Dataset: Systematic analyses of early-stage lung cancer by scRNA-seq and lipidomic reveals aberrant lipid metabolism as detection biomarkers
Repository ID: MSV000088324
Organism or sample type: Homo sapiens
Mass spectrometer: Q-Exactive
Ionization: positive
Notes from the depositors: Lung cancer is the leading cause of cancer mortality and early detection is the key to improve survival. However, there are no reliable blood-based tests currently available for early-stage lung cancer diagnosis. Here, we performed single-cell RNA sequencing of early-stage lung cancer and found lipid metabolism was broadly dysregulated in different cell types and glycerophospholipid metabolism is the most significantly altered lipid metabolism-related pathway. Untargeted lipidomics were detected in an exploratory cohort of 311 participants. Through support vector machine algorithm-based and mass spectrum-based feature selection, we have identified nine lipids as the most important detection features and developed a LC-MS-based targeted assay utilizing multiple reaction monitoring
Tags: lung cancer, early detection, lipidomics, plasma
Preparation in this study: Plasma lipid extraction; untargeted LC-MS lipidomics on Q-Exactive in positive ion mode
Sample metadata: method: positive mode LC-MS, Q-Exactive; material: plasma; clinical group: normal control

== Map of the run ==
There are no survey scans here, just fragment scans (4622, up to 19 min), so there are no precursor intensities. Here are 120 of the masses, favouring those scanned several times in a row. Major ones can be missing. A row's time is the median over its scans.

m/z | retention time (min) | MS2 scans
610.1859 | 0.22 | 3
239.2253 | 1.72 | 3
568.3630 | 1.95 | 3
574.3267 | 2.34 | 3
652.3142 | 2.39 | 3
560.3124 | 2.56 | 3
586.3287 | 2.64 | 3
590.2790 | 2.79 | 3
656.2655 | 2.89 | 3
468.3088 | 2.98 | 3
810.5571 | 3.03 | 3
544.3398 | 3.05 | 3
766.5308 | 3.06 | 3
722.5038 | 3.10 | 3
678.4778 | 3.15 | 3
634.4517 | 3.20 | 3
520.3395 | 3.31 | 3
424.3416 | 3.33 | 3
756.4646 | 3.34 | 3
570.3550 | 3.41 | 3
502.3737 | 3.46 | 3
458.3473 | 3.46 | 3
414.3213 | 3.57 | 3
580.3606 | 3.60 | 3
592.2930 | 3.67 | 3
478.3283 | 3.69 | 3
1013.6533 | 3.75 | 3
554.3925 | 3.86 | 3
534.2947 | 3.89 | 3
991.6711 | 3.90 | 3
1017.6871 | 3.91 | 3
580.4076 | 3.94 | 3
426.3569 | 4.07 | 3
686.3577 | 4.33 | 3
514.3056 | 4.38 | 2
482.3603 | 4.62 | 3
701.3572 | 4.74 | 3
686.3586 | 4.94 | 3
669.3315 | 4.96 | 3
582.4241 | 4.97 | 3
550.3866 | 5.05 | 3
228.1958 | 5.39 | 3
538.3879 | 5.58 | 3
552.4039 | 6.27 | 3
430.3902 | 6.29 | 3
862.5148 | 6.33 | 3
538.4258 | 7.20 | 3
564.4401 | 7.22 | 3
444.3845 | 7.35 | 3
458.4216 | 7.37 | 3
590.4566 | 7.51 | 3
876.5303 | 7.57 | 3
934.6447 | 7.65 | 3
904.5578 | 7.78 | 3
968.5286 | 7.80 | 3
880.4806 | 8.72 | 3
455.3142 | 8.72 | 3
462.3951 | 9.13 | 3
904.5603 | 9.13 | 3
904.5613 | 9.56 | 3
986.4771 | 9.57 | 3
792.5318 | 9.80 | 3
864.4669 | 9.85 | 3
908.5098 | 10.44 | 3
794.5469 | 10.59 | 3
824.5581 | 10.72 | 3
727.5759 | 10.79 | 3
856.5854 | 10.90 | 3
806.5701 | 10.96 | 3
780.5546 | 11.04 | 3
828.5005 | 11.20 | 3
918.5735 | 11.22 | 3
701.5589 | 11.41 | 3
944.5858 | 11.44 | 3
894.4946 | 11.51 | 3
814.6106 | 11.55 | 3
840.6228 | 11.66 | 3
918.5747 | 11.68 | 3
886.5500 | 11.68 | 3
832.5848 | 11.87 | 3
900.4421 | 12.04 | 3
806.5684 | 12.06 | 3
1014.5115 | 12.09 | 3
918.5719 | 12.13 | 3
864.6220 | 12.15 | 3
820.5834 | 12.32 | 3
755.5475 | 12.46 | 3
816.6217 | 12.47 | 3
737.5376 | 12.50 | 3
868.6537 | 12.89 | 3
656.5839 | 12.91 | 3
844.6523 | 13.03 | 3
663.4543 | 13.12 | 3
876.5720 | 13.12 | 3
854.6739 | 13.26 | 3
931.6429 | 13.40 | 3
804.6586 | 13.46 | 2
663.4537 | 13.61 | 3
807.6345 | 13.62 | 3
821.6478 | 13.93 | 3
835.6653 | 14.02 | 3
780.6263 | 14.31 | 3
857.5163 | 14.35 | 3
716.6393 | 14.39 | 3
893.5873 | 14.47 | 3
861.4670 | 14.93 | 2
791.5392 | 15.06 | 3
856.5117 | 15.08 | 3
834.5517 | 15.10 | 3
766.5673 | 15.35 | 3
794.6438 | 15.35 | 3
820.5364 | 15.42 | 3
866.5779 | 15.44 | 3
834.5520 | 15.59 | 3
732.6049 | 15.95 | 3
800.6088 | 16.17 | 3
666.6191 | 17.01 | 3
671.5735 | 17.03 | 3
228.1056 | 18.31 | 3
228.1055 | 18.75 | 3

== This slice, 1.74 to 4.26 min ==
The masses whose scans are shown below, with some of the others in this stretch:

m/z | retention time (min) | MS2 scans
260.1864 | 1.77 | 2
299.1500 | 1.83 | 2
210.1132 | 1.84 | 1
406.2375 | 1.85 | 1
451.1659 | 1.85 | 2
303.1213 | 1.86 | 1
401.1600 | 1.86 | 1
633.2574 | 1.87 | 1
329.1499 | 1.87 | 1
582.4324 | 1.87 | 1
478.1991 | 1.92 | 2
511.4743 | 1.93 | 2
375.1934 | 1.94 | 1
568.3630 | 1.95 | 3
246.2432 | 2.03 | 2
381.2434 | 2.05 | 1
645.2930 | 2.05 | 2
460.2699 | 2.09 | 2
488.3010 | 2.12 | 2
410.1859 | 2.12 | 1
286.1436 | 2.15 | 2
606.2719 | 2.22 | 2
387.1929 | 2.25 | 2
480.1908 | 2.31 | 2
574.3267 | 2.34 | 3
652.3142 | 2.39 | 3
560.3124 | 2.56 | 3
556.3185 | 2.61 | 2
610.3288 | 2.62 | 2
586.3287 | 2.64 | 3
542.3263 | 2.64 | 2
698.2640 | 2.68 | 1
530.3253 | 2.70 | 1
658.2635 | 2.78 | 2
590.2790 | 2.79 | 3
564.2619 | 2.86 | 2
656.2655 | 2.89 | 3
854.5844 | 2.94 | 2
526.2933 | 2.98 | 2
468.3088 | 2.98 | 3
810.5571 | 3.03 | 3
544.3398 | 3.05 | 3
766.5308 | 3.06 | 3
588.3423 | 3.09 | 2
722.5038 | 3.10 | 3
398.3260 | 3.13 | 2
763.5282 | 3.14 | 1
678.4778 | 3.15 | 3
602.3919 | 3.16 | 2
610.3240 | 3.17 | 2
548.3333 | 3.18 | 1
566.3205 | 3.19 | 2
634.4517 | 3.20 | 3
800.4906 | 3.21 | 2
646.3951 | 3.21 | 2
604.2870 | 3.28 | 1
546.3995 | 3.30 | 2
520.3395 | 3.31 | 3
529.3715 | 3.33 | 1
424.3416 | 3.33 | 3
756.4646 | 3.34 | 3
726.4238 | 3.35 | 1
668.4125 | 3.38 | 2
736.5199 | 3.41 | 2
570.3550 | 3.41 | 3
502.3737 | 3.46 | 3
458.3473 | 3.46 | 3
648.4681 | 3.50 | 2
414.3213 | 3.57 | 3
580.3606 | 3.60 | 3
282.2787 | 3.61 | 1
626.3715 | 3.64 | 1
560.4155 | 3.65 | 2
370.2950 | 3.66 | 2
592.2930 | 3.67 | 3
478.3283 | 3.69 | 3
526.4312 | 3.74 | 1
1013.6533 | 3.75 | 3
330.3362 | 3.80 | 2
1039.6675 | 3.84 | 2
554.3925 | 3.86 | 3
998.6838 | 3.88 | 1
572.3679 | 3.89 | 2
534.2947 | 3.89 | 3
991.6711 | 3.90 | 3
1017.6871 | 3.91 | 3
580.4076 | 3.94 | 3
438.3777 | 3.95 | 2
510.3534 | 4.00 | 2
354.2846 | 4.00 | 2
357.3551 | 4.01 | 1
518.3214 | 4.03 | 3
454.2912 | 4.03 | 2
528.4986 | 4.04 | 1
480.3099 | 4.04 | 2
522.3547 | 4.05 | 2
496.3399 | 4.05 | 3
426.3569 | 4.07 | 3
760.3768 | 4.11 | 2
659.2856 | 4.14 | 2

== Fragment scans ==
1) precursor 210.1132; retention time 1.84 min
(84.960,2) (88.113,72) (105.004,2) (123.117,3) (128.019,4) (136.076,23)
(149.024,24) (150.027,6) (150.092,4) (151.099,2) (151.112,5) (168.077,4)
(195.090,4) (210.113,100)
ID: Tentative composition C11H16NO3+.

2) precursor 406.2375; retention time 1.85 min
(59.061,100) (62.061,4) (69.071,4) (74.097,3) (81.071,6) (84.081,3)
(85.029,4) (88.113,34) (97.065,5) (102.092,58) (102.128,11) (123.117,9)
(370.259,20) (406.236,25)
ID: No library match. Formula candidates: C18H36N3O5S+, score 0.13. Small ions: 123.117 C9H15+, 102.128 C6H16N+, 88.113 C5H14N+, 81.071 C6H9+, 59.061 C2H7N2+.

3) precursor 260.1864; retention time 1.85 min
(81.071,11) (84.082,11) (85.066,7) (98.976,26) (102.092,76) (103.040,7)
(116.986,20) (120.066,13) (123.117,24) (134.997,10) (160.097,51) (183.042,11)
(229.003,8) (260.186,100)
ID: Tentative composition C13H26NO4+. (p = 0.74).
Peaks:
  260.186: C13H26NO4+ (precursor)
  160.097: C7H14NO3+
  123.117: C9H15+
  120.066: C4H10NO3+
  103.040: C4H7O3+
  102.092: C5H12NO+
  85.066: C5H9O+
  84.082: C5H10N+
  81.071: C6H9+

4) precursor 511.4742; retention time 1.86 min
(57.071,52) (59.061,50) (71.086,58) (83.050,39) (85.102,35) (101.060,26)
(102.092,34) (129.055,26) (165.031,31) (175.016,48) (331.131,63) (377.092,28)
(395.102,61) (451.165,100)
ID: Tentative composition C32H63O4+. Some main peaks are unassigned, so the spectrum may be mixed.

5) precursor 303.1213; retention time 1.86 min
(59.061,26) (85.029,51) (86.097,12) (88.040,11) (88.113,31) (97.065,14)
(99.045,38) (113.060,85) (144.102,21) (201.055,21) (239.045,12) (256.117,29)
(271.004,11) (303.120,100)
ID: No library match. Formula: undetermined. Small ions: 88.113 C5H14N+, 88.040 C3H6NO2+, 86.097 C5H12N+, 85.029 C4H5O2+, 59.061 C2H7N2+.

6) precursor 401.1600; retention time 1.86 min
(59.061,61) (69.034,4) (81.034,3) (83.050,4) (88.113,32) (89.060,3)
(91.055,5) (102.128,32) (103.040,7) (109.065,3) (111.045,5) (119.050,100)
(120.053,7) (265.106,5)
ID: Ion C22H25O7+, likely [M+H]+ of C22H24O7; structure open. Some main peaks are unassigned, so the spectrum may be mixed.

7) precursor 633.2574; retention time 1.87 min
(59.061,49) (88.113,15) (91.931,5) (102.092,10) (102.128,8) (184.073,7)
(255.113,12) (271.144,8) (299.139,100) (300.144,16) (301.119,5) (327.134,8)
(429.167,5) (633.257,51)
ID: Tentative composition C33H37N4O9+. This spectrum alone may not be enough to confirm it. (p = 0.68).
Peaks:
  633.257: C33H37N4O9+ (precursor)
  327.134: C18H19N2O4+
  301.119: C16H17N2O4+
  299.139: C17H19N2O3+
  271.144: C16H19N2O2+
  255.113: C15H15N2O2+
  102.128: C6H16N+
  102.092: C5H12NO+
  88.113: C5H14N+
  59.061: C2H7N2+

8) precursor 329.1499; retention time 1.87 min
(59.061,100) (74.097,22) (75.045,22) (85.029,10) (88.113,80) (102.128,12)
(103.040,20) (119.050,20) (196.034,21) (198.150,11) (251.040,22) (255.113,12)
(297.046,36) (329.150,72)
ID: Tentative composition C18H21N2O4+. Another ion of the same compound would help confirm this. (p = 0.76).
Peaks:
  329.150: C18H21N2O4+ (precursor)
  255.113: C15H15N2O2+ loss of C3H6O2
  119.050: C8H7O+
  103.040: C4H7O3+
  88.113: C5H14N+
  85.029: C4H5O2+
  75.045: C3H7O2+
  74.097: C4H12N+
  59.061: C2H7N2+

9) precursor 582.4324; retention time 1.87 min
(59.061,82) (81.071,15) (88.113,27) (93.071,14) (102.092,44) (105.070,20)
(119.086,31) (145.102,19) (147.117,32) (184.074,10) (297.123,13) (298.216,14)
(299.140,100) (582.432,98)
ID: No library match. Formula: undetermined. Small ions: 119.086 C9H11+, 105.070 C8H9+, 93.071 C7H9+, 88.113 C5H14N+, 81.071 C6H9+, 59.061 C2H7N2+.

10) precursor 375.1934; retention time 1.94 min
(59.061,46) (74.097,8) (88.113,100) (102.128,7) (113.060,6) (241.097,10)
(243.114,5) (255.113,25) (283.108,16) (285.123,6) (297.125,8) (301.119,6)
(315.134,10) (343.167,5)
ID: Ion C20H27N2O5+, likely [M+H]+ of C20H26N2O5; structure open. (p = 0.71).
Peaks:
  343.167: C19H23N2O4+ loss of CH4O
  315.134: C17H19N2O4+ loss of C3H8O
  301.119: C16H17N2O4+ loss of C4H10O
  297.125: C17H17N2O3+
  285.123: C16H17N2O3+ loss of C4H10O2
  255.113: C15H15N2O2+
  243.114: C14H15N2O2+
  241.097: C14H13N2O2+
  113.060: C6H9O2+
  102.128: C6H16N+
  88.113: C5H14N+
  74.097: C4H12N+
  59.061: C2H7N2+

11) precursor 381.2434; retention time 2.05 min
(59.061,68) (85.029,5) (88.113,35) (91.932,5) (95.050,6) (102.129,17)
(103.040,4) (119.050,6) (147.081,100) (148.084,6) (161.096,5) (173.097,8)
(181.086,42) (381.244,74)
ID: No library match. Formula: undetermined. Small ions: 102.129 C6H16N+, 88.113 C5H14N+, 59.061 C2H7N2+.

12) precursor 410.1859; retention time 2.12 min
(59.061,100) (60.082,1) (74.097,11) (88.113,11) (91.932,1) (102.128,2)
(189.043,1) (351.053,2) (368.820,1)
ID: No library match. Formula candidates: C21H29KN3O3+, score 0.59; C26H24N3O2+, score 0.34. Top candidate: [M+K]+ of C21H29N3O3. Under C21H29KN3O3+: assigned ions: 88.113 C5H14N+, 74.097 C4H12N+, 59.061 C2H7N2+.

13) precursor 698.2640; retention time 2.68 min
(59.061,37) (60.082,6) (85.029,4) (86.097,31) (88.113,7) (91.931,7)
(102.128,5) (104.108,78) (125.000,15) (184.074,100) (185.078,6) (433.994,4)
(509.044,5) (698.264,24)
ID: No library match. Formula: undetermined. Small ions: 104.108 C5H14NO+, 88.113 C5H14N+, 86.097 C5H12N+, 60.082 C3H10N+, 59.061 C2H7N2+. Commonly read as 104.108 (choline), though other structures fit.

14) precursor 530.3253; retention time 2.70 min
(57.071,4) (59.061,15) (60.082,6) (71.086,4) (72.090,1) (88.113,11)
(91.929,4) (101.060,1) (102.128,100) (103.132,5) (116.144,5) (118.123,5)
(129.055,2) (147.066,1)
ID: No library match. Formula: undetermined. Small ions: 116.144 C7H18N+, 102.128 C6H16N+, 88.113 C5H14N+, 60.082 C3H10N+, 59.061 C2H7N2+.

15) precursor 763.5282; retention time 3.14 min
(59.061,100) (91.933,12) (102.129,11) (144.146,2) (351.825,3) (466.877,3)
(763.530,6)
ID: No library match. Formula: undetermined. Small ions: 102.129 C6H16N+, 59.061 C2H7N2+.

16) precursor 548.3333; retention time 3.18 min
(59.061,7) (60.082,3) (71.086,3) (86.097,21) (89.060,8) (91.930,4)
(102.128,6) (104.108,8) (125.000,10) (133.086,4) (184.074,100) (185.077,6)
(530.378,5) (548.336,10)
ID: The ion is C27H51NO8P+. A better scan would help confirm this. (p = 0.92).
Peaks:
  548.336: C27H51NO8P+ (precursor)
  125.000: C2H6O4P+
  104.108: C5H14NO+
  102.128: C6H16N+
  86.097: C5H12N+

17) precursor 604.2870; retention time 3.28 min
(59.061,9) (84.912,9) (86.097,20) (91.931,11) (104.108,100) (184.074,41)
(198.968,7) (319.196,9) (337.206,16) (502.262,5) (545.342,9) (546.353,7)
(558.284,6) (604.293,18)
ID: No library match. Formula: undetermined. Small ions: 104.108 C5H14NO+, 86.097 C5H12N+, 59.061 C2H7N2+. Commonly read as 104.108 (choline), though other structures fit.

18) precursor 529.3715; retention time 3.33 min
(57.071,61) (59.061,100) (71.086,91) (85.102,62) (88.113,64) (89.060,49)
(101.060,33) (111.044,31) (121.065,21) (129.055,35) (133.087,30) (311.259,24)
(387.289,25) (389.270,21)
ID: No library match. Formula: undetermined. Small ions: 89.060 C4H9O2+, 88.113 C5H14N+, 85.102 C6H13+, 71.086 C5H11+, 59.061 C2H7N2+, 57.071 C4H9+. Commonly read as 89.060 (polyethylene glycol unit), though other structures fit.

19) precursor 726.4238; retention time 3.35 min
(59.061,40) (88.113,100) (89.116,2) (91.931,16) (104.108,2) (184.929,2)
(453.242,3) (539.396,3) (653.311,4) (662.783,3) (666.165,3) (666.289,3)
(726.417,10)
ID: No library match. Formula: undetermined. Small ions: 88.113 C5H14N+, 59.061 C2H7N2+.

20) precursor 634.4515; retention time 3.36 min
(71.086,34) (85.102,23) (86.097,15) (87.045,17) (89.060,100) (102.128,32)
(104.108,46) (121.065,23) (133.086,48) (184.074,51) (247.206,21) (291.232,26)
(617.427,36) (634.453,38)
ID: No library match. Formula: undetermined. Neutral losses: NH3 to 617.427. Small ions: 104.108 C5H14NO+, 102.128 C6H16N+, 89.060 C4H9O2+, 87.045 C4H7O2+, 86.097 C5H12N+, 85.102 C6H13+, 71.086 C5H11+. Commonly read as 104.108 (choline), 89.060 (polyethylene glycol unit), though other structures fit.

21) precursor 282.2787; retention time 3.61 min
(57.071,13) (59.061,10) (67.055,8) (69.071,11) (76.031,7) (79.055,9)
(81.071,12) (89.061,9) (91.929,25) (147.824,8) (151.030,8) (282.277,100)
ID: The ion is C18H36NO+. A better scan would help confirm this.

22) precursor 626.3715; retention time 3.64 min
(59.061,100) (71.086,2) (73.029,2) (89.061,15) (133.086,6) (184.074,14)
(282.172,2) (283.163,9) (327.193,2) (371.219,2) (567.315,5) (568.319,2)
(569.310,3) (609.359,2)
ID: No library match. Formula: undetermined. Small ions: 89.061 C4H9O2+, 59.061 C2H7N2+. Commonly read as 89.061 (polyethylene glycol unit), though other structures fit.

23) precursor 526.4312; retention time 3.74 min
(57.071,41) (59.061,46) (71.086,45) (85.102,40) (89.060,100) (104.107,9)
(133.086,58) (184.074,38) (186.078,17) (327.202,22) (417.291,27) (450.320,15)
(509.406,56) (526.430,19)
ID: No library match. Formula: undetermined. Neutral losses: NH3 to 509.406. Small ions: 104.107 C5H14NO+, 89.060 C4H9O2+, 85.102 C6H13+, 71.086 C5H11+, 59.061 C2H7N2+, 57.071 C4H9+. Commonly read as 89.060 (polyethylene glycol unit), though other structures fit.

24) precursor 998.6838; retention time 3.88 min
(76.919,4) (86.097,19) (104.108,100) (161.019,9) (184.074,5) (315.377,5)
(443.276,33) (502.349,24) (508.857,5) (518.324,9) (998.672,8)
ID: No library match. Formula: undetermined. Small ions: 104.108 C5H14NO+, 86.097 C5H12N+. Commonly read as 104.108 (choline), though other structures fit.

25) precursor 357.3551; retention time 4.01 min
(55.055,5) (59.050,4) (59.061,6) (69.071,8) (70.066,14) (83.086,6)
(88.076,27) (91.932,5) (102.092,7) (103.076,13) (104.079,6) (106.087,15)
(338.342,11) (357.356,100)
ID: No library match. Formula: undetermined. Small ions: 106.087 C4H12NO2+, 88.076 C4H10NO+, 83.086 C6H11+, 70.066 C4H8N+, 69.071 C5H9+, 59.061 C2H7N2+, 59.050 C3H7O+, 55.055 C4H7+. Commonly read as 70.066 (proline immonium), though other structures fit.

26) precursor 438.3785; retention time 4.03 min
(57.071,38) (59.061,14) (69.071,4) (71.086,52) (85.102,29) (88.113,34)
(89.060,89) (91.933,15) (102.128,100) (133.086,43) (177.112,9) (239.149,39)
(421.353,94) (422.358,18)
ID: The ion is C23H52NO6+. (p = 1.00). Likely class: Organooxygen compounds.
Peaks:
  421.353: C23H49O6+ loss of NH3
  239.149: C10H23O6+
  85.102: C6H13+
  71.086: C5H11+
  69.071: C5H9+
  57.071: C4H9+

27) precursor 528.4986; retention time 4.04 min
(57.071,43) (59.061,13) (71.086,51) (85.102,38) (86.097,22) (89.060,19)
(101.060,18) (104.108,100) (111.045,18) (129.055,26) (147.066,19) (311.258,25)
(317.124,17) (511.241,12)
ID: The ion is C32H66NO4+. (p = 1.00). Likely class: Fatty Acyls.
Peaks:
  147.066: C6H11O4+
  129.055: C6H9O3+
  111.045: C6H7O2+
  101.060: C5H9O2+
  85.102: C6H13+
  71.086: C5H11+
  57.071: C4H9+

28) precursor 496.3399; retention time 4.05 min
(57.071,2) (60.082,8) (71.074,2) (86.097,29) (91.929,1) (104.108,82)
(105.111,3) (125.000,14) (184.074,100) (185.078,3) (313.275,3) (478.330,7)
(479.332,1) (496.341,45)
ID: Fragments are those of a lysophosphatidylcholine. Mass fits LPC 16:0, C24H50NO7P, as [M+H]+. The spectrum gives chain length, not branching or attachment site.
Peaks:
  496.341: C24H51NO7P+ (precursor)
  478.330: C24H49NO6P+ loss of H2O
  125.000: C2H6O4P+
  104.108: C5H14NO+
  86.097: C5H12N+
  60.082: C3H10N+

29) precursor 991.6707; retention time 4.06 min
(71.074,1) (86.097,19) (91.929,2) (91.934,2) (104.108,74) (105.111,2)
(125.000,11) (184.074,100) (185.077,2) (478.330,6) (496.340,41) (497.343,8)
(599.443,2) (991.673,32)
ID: The ion is C48H101N2O14P2+. (p = 0.98).
Peaks:
  991.673: C48H101N2O14P2+ (precursor)
  104.108: C5H14NO+
  86.097: C5H12N+

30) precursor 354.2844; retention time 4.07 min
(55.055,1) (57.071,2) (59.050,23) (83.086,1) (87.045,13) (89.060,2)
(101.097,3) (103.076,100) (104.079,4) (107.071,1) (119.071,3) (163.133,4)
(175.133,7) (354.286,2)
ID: Ion C17H40NO6+, likely [M+NH4]+ of C17H36O6; structure open. (p = 0.95). Likely class: Organooxygen compounds.
Peaks:
  354.286: C17H40NO6+ (precursor)
  175.133: C9H19O3+
  103.076: C5H11O2+
  87.045: C4H7O2+
  59.050: C3H7O+
Candidates for C17H36O6 [M+NH4]+, with the chance of each:
  CCCCOCCOCCOCOCCOCCOCCCC 42%
  something else 58%

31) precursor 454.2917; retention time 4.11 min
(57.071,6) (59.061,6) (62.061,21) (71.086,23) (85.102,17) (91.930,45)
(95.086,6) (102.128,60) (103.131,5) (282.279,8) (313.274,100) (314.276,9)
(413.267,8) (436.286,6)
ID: Level 3: LPE 16:0 | C21H44NO7P | [M+H]+.
Peaks:
  436.286: C21H43NO6P+ loss of H2O
  413.267: C19H42O7P+ loss of C2H3N
  313.274: C19H37O3+
  282.279: C18H36NO+
  102.128: C6H16N+
  95.086: C7H11+
  85.102: C6H13+
  71.086: C5H11+
  62.061: C2H8NO+
  57.071: C4H9+

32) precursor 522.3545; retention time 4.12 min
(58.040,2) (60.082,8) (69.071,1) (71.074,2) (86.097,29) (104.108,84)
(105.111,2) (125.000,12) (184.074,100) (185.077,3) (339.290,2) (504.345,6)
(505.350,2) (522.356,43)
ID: Level 3: LPC 18:1 | C26H52NO7P | [M+H]+.
Peaks:
  522.356: C26H53NO7P+ (precursor)
  504.345: C26H51NO6P+ loss of H2O
  125.000: C2H6O4P+
  104.108: C5H14NO+
  86.097: C5H12N+
  60.082: C3H10N+

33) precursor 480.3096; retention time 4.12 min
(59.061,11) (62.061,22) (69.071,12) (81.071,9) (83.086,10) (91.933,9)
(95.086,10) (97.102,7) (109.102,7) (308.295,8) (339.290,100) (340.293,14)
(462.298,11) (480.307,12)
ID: Lipid: LPE 18:1 (C23H46NO7P, [M+H]+).
Peaks:
  480.307: C23H47NO7P+ (precursor)
  462.298: C23H45NO6P+ loss of H2O
  339.290: C21H39O3+
  308.295: C20H38NO+
  109.102: C8H13+
  97.102: C7H13+
  95.086: C7H11+
  83.086: C6H11+
  81.071: C6H9+
  69.071: C5H9+
  62.061: C2H8NO+

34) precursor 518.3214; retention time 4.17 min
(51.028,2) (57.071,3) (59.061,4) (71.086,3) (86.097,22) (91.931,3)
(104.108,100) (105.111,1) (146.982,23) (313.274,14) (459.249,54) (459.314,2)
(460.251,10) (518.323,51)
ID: Lipid LPC 16:0 (C24H50NO7P, [M+Na]+), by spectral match. Class: lysophosphatidylcholine.
Peaks:
  518.323: C24H50NNaO7P+ (precursor)
  459.249: C21H41NaO7P+ loss of C3H9N
  313.274: C19H37O3+
  146.982: C2H5NaO4P+
  104.108: C5H14NO+
  86.097: C5H12N+
  71.086: C5H11+
  57.071: C4H9+

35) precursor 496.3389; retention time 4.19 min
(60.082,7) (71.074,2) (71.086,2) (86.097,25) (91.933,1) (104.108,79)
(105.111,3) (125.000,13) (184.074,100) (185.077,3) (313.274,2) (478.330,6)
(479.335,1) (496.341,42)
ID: LPC 16:0, C24H50NO7P, [M+H]+; lysophosphatidylcholine by its class-specific fragments. The spectrum gives chain length, not branching or attachment site.
Peaks:
  496.341: C24H51NO7P+ (precursor)
  478.330: C24H49NO6P+ loss of H2O
  125.000: C2H6O4P+
  104.108: C5H14NO+
  86.097: C5H12N+
  60.082: C3H10N+

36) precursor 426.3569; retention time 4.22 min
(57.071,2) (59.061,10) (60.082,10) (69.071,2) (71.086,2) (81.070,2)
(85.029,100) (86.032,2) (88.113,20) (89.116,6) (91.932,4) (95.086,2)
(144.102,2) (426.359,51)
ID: Level 3: C25H47NO4 | [M+H]+ | CAR 18:1 or isomer. Compound class: acylcarnitine.
Peaks:
  426.359: C25H48NO4+ (precursor)
  144.102: C7H14NO2+
  95.086: C7H11+
  85.029: C4H5O2+
  81.070: C6H9+
  71.086: C5H11+
  69.071: C5H9+
  60.082: C3H10N+
  57.071: C4H9+

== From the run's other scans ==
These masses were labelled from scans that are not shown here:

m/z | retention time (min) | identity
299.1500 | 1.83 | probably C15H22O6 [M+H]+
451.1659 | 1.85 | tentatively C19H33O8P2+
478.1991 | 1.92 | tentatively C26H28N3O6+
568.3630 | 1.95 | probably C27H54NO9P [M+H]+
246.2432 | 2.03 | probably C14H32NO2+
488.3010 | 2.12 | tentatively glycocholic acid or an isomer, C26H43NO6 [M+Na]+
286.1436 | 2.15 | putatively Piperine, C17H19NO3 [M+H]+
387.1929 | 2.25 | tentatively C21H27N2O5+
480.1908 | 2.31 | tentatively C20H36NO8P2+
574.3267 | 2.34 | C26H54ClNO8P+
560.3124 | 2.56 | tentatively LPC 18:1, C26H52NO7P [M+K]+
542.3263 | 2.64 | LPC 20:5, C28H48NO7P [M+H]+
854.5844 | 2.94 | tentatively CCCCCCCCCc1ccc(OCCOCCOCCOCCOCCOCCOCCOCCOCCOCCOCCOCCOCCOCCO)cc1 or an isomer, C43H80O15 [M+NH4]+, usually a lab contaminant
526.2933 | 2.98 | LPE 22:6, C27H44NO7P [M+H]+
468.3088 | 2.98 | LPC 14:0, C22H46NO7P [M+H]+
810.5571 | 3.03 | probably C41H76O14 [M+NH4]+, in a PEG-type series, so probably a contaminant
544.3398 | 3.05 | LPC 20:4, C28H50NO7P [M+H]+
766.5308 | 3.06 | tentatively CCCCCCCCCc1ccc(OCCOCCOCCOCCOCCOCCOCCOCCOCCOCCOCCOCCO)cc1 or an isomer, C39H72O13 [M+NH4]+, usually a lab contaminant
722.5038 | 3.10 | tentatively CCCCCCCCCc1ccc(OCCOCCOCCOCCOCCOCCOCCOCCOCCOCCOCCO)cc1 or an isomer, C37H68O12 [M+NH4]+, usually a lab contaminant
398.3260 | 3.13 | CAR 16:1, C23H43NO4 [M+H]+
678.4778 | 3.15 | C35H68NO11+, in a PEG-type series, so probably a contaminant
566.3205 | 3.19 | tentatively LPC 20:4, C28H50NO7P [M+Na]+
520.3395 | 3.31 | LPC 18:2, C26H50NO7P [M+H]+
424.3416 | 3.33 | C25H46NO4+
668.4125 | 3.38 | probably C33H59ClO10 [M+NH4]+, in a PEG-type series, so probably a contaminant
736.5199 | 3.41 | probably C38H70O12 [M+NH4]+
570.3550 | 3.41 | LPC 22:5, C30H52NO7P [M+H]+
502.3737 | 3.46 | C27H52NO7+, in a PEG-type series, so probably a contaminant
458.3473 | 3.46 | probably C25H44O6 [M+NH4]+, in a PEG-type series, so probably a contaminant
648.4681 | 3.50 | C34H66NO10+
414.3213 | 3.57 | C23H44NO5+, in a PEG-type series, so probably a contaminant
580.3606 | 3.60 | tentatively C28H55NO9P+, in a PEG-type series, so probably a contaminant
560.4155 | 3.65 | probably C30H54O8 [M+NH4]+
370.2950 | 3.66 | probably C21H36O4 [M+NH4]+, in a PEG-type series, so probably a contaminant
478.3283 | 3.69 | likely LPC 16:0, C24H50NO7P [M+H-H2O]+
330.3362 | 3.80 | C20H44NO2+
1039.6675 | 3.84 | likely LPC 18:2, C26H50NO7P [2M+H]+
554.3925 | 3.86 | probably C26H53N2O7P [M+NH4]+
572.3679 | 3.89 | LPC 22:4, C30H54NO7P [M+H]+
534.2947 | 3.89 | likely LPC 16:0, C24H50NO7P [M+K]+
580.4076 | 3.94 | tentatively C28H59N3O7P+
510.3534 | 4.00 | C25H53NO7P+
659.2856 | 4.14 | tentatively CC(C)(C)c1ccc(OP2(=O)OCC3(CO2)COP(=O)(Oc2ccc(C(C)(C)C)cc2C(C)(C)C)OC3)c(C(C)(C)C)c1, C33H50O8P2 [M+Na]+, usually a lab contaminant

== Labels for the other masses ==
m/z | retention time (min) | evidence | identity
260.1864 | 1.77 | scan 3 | tentatively C13H26NO4+
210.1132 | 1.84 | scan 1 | tentatively C11H16NO3+
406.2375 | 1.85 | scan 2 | unknown
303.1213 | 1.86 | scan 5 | unknown
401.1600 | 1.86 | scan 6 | probably C22H24O7 [M+H]+ (the spectrum may be mixed)
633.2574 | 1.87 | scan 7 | tentatively C33H37N4O9+
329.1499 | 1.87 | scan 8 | tentatively C18H21N2O4+
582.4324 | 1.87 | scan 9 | unknown
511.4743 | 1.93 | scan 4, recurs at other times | tentatively C32H63O4+ (the spectrum may be mixed) (perhaps background, or a peak's tail)
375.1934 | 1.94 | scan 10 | probably C20H26N2O5 [M+H]+
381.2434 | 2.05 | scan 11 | unknown
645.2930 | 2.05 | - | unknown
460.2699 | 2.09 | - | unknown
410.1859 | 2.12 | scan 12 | unknown
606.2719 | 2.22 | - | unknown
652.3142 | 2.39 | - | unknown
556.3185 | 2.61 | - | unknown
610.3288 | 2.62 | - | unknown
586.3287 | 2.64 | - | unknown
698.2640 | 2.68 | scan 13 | unknown
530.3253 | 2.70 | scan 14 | unknown
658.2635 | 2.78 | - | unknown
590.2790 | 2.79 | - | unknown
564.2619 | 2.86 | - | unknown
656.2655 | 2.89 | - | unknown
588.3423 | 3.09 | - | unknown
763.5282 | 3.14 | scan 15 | unknown
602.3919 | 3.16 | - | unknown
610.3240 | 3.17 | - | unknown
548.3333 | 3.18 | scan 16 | probably C27H51NO8P+
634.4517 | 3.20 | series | probably an ethoxylated polymer, one of a series 44.026 Da apart in neutral mass
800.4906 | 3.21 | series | probably an ethoxylated polymer, one of a series 44.026 Da apart in neutral mass
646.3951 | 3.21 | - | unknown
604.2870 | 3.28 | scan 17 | unknown
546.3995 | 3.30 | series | probably an ethoxylated polymer, one of a series 44.026 Da apart in neutral mass
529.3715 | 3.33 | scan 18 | unknown
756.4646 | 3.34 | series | probably an ethoxylated polymer, one of a series 44.026 Da apart in neutral mass
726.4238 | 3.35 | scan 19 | unknown
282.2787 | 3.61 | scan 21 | probably C18H36NO+
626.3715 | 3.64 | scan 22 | unknown
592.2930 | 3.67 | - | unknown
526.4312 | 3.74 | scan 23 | unknown
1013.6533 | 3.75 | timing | probably [2M+Na]+ of the molecule that gives 478.3283 (likely LPC 16:0)
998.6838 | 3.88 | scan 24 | unknown
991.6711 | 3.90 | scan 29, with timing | probably [2M+H]+ of the molecule that gives 534.2947 (likely LPC 16:0)
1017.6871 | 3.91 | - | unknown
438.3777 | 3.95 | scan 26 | C23H52NO6+
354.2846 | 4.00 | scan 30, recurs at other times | probably C17H36O6 [M+NH4]+ (perhaps background, or a peak's tail)
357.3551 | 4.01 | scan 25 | unknown
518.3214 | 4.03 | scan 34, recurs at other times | putatively LPC 16:0, C24H50NO7P [M+Na]+ (perhaps background, or a peak's tail)
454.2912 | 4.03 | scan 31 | LPE 16:0, C21H44NO7P [M+H]+
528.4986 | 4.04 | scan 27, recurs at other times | C32H66NO4+ (perhaps background, or a peak's tail)
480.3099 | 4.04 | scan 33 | LPE 18:1, C23H46NO7P [M+H]+
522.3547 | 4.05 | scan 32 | LPC 18:1, C26H52NO7P [M+H]+
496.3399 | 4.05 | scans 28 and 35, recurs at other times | LPC 16:0, C24H50NO7P [M+H]+ (perhaps background, or a peak's tail)
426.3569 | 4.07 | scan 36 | tentatively CAR 18:1 or an isomer, C25H47NO4 [M+H]+
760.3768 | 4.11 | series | probably an ethoxylated polymer, one of a series 44.026 Da apart in neutral mass

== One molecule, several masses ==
- At 3.69 min, 2 masses probably come from one molecule, likely LPC 16:0 (C24H50NO7P): 478.3283 [M+H-H2O]+ and 1013.6533 [2M+Na]+.
- At 3.89 min, 2 masses probably come from one molecule, likely LPC 16:0 (C24H50NO7P): 534.2947 [M+K]+ and 991.6711 [2M+H]+.